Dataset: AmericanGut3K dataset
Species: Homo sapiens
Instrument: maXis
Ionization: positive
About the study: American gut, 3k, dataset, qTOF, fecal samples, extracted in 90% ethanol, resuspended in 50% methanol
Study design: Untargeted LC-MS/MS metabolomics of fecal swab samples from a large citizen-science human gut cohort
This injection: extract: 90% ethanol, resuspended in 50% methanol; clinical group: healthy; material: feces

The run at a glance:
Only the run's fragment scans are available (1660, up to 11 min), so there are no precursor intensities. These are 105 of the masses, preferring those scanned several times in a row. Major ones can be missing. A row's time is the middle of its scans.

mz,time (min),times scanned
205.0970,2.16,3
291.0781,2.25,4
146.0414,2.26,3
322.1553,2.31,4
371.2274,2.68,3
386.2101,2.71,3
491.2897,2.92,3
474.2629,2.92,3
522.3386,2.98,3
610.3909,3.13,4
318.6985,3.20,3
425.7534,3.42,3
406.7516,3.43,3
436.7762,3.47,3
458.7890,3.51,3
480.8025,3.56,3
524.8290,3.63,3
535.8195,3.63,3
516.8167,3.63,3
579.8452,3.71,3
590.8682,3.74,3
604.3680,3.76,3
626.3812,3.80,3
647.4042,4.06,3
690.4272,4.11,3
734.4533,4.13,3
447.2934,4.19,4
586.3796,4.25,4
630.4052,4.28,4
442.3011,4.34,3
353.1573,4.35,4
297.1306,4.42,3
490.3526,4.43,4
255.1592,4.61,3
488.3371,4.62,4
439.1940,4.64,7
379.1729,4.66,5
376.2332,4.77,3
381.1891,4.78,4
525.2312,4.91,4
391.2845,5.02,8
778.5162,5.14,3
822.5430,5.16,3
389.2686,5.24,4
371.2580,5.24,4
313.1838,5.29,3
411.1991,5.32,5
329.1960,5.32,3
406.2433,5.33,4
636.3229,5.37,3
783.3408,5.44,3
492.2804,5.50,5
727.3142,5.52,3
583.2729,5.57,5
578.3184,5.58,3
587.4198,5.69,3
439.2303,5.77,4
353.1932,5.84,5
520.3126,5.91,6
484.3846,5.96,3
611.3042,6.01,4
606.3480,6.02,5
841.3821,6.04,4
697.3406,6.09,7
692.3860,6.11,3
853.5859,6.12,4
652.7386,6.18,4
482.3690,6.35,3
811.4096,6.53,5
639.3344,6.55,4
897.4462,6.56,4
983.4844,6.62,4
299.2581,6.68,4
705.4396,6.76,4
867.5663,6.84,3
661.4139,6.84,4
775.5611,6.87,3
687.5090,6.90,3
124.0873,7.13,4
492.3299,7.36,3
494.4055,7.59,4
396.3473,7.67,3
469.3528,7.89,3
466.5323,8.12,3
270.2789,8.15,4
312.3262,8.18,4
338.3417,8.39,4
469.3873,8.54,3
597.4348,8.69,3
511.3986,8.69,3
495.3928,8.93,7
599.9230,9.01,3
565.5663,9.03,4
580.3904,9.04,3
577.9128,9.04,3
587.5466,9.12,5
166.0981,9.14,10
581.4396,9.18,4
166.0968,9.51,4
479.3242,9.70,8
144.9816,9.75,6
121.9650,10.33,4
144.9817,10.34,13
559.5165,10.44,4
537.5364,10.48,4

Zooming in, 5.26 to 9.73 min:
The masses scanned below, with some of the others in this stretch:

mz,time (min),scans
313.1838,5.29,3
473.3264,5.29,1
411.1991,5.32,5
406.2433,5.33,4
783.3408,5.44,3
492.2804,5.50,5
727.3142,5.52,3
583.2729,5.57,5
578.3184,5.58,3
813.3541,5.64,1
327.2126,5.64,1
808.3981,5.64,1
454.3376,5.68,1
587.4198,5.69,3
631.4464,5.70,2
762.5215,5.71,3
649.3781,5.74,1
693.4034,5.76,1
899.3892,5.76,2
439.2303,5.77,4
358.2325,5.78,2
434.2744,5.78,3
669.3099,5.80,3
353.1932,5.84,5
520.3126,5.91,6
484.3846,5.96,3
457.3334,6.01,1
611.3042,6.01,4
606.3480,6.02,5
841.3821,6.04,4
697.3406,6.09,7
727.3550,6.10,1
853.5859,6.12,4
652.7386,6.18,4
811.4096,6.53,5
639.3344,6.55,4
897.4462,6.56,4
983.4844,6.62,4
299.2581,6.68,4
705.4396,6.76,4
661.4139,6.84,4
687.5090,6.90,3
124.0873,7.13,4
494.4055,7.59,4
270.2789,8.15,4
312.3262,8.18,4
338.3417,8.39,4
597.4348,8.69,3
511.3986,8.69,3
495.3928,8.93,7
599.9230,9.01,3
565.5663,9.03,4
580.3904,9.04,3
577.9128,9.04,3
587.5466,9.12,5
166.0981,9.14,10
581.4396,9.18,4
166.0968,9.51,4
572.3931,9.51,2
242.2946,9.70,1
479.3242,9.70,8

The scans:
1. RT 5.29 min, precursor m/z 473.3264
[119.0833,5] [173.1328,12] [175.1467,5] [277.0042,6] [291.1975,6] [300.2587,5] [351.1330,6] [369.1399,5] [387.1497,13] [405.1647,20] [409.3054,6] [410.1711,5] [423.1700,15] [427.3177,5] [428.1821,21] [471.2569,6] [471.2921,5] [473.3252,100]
Best ion formula, uncertain: C29H45O5+.

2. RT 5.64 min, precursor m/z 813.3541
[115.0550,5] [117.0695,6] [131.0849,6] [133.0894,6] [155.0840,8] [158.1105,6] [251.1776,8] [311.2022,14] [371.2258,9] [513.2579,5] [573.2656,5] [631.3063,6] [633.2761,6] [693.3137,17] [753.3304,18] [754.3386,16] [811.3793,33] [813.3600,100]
Neutral losses: C2H4O2 to 753.3304. Small ions: 131.0849 C10H11+, 117.0695 C9H9+, 115.0550 C9H7+. Formula: undetermined. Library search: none.

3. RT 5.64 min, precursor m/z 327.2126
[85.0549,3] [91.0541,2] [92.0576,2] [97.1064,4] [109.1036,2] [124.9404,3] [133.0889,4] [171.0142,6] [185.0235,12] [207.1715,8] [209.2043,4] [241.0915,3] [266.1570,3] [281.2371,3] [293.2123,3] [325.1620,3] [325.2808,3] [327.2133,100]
Best ion formula, uncertain: C16H32NaO5+. Another ion of the same compound would help confirm this.

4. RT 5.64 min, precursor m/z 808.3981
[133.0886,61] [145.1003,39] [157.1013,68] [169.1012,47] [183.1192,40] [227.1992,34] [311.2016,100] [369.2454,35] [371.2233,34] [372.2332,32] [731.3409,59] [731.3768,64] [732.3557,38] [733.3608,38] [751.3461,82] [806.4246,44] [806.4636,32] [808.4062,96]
Small ions: 169.1012 C13H13+, 157.1013 C12H13+, 145.1003 C11H13+. Formula: undetermined. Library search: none.

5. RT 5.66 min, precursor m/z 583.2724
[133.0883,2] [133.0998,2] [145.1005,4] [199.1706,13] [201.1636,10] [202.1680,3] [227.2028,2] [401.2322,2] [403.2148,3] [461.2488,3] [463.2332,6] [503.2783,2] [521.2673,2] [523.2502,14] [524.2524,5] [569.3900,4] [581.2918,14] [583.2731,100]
Best ion formula, uncertain: C27H44NaO12+.

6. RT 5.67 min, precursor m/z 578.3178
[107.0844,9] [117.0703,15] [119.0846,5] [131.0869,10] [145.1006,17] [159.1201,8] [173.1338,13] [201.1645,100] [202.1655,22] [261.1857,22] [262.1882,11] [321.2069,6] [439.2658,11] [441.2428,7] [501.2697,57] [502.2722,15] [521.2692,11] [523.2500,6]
Best ion formula, uncertain: C27H48NO12+.
Peaks: 501.2697 C25H41O10+; 439.2658 C24H39O7+; 321.2069 C19H29O4+; 261.1857 C17H25O2+; 201.1645 C15H21+; 145.1006 C11H13+; 119.0846 C9H11+; 117.0703 C9H9+; 107.0844 C8H11+

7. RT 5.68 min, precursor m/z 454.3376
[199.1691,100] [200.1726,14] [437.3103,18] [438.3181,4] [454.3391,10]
[M+NH4]+ of C22H44O8, probably CCCCCCCCCC(=O)OCCOCCOCCOCCOCCOCCO.
Candidates for C22H44O8 [M+NH4]+, with the chance of each: CCCCCCCCCC(=O)OCCOCCOCCOCCOCCOCCO: 0.77; something else: 0.23
Peaks: 454.3391 C22H48NO8+ precursor; 437.3103 C22H45O8+; 199.1691 C12H23O2+

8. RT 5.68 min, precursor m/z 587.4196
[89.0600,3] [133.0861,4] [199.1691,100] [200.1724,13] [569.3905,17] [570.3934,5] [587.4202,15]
Formula candidates: C30H59N4O5S+, score 0.12. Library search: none.

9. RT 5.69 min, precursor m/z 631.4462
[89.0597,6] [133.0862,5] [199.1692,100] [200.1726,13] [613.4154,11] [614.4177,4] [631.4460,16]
Small ions: 89.0597 C4H9O2+. Formula candidates: C35H59N4O6+, score 0.11. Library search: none.

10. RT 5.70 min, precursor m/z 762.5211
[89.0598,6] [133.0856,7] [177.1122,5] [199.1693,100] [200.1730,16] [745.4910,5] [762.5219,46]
[M+NH4]+ of C36H72O15, probably CCCCCCCCCC(=O)OCCOCCOCCOCCOCCOCCOCCOCCOCCOCCOCCOCCOCCO.
Candidates for C36H72O15 [M+NH4]+, with the chance of each: CCCCCCCCCC(=O)OCCOCCOCCOCCOCCOCCOCCOCCOCCOCCOCCOCCOCCO: 0.73; something else: 0.27
Peaks: 762.5219 C36H76NO15+ precursor; 745.4910 C36H73O15+; 199.1693 C12H23O2+; 89.0598 C4H9O2+

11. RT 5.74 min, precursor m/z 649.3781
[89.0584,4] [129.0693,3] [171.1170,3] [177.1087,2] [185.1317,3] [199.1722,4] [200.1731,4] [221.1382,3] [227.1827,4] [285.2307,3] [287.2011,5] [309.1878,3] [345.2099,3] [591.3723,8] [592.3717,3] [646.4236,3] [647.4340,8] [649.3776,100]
Ion formula C32H57O13+; adduct and structure open. A better scan would help confirm this.

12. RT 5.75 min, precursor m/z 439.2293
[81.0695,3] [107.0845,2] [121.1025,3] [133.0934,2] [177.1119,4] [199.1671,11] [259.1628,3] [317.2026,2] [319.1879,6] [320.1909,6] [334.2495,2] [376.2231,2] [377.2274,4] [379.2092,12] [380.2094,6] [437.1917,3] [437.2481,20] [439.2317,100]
Ion formula C21H36NaO8+; adduct and structure open. A better scan would help confirm this.

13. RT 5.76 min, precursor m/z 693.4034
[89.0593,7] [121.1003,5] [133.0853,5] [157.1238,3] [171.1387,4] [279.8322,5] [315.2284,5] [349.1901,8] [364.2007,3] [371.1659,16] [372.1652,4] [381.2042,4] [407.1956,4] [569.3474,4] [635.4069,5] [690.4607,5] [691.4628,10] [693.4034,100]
Best ion formula, uncertain: C32H62NaO14+. Another ion of the same compound would help confirm this.

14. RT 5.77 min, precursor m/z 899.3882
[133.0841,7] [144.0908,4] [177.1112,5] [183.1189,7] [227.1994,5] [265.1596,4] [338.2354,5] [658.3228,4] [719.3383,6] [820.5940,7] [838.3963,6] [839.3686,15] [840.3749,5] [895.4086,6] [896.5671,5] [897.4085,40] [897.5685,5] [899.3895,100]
Best ion formula, uncertain: C41H64NaO20+. A better scan would help confirm this.

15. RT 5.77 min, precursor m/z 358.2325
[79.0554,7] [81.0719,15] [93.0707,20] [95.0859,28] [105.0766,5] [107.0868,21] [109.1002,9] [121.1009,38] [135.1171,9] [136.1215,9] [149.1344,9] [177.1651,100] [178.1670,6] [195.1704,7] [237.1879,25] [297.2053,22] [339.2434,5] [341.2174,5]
Small ions: 135.1171 C10H15+, 121.1009 C9H13+, 109.1002 C8H13+, 95.0859 C7H11+, 93.0707 C7H9+. Formula: undetermined. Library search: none.

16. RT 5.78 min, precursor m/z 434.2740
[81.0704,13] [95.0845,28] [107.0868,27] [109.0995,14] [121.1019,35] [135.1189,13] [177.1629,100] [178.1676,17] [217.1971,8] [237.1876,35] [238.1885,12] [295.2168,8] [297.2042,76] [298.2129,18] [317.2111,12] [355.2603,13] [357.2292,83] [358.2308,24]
Ion C21H40NO8+, likely [M+NH4]+ of C21H36O8; structure open. A better scan would help confirm this.
Candidates for C21H36O8 [M+NH4]+, with the chance of each: [7-acetyloxy-4,4-bis(3-acetyloxypropyl)heptyl] acetate, CC(=O)OCCCC(CCCOC(C)=O)(CCCOC(C)=O)CCCOC(C)=O: 0.18; [(2S,3S,4R)-2,3,4-triacetyloxytridecyl] acetate, CCCCCCCCCC(OC(C)=O)C(OC(C)=O)C(COC(C)=O)OC(C)=O: 0.03; something else: 0.79
Peaks: 317.2111 C20H29O3+; 297.2042 C17H29O4+; 177.1629 C13H21+; 121.1019 C9H13+; 95.0845 C7H11+; 81.0704 C6H9+

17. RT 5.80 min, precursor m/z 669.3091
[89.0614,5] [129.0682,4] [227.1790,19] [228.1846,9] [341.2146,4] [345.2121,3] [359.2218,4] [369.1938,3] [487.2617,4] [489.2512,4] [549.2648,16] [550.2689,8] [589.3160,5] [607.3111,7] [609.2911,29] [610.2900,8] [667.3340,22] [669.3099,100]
Best ion formula, uncertain: C31H50NaO14+.
Peaks: 669.3099 C31H50NaO14+ precursor; 609.2911 C31H45O12+; 607.3111 C30H48NaO11+; 489.2512 C20H41O13+; 359.2218 C22H31O4+; 341.2146 C15H33O8+; 227.1790 C17H23+

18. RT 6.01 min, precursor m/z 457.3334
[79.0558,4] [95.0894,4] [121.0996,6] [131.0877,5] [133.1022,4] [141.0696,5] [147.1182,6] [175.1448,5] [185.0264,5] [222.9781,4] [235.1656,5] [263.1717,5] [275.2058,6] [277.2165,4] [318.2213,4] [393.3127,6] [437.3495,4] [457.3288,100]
Best ion formula, uncertain: C29H45O4+. A better scan would help confirm this.

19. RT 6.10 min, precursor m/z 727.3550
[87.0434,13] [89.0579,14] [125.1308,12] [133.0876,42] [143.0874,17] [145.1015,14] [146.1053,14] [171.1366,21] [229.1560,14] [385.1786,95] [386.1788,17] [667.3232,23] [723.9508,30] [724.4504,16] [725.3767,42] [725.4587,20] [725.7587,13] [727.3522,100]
Small ions: 145.1015 C11H13+, 87.0434 C4H7O2+. Formula: undetermined. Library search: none.

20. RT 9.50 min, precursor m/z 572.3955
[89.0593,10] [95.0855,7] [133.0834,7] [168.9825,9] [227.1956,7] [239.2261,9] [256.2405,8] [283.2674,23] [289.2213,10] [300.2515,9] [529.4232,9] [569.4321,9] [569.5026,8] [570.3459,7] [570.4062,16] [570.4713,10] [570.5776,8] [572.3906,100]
Small ions: 95.0855 C7H11+, 89.0593 C4H9O2+. Often a marker: 89.0593 (polyethylene glycol unit); isomers are possible. Formula: undetermined. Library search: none.

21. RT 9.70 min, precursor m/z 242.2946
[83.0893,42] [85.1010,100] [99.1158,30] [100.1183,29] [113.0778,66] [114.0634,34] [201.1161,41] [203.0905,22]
Formula: undetermined. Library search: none.

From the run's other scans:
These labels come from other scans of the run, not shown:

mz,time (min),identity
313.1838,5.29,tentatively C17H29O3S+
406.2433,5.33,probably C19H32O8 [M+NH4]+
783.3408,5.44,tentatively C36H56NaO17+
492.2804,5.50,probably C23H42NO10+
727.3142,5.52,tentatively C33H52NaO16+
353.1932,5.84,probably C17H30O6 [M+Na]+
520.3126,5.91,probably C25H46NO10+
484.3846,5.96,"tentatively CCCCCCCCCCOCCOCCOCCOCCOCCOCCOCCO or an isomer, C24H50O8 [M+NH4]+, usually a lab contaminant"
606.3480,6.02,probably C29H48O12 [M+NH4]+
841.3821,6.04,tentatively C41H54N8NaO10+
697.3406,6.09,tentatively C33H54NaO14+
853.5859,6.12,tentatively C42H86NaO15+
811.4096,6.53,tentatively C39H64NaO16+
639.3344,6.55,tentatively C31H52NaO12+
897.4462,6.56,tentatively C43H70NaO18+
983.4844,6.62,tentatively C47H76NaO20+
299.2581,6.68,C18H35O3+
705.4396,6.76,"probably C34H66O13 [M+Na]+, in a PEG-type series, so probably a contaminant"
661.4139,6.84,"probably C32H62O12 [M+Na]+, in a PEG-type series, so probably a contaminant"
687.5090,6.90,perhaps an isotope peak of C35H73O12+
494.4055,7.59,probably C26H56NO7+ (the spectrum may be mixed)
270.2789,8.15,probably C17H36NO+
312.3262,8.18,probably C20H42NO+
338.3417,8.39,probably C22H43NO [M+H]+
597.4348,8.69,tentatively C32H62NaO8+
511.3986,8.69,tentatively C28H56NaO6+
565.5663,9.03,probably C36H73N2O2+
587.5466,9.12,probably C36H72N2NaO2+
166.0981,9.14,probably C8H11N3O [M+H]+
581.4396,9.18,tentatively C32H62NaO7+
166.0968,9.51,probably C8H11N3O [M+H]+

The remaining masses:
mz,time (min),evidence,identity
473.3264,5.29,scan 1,tentatively C29H45O5+
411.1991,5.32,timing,probably [M+Na]+ of the molecule that gives 406.2433 (C19H32O8)
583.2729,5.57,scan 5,tentatively C27H44NaO12+
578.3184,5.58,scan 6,tentatively C27H48NO12+
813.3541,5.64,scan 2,unassigned
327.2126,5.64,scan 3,tentatively C16H32NaO5+
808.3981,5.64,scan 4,unassigned
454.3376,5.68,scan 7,"likely CCCCCCCCCC(=O)OCCOCCOCCOCCOCCOCCO, C22H44O8 [M+NH4]+, usually a lab contaminant"
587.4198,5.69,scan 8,unassigned
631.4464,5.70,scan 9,unassigned
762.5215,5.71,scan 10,"likely CCCCCCCCCC(=O)OCCOCCOCCOCCOCCOCCOCCOCCOCCOCCOCCOCCOCCO, C36H72O15 [M+NH4]+, usually a lab contaminant"
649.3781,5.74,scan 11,probably C32H57O13+
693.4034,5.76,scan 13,tentatively C32H62NaO14+
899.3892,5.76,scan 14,tentatively C41H64NaO20+
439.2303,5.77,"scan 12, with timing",probably [M+Na]+ of the molecule that gives 434.2744 (C21H36O8)
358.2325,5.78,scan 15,unassigned
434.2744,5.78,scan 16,probably C21H36O8 [M+NH4]+
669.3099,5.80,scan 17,tentatively C31H50NaO14+
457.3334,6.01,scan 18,tentatively C29H45O4+
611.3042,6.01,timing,probably [M+Na]+ of the molecule that gives 606.3480 (C29H48O12)
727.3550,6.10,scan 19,unassigned
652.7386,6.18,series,"likely an ethoxylated polymer, in a series 44.026 Da apart in neutral mass"
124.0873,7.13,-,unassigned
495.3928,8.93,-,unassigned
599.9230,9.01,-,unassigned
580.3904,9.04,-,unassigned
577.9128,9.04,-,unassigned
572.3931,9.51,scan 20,unassigned
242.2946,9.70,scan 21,unassigned
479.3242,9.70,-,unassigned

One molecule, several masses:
- At 5.33 min, 2 masses probably come from one molecule, C19H32O8: 406.2433 [M+NH4]+ and 411.1991 [M+Na]+.
- At 5.78 min, 2 masses probably come from one molecule, C21H36O8: 434.2744 [M+NH4]+ and 439.2303 [M+Na]+.
- At 6.02 min, 2 masses probably come from one molecule, C29H48O12: 606.3480 [M+NH4]+ and 611.3042 [M+Na]+.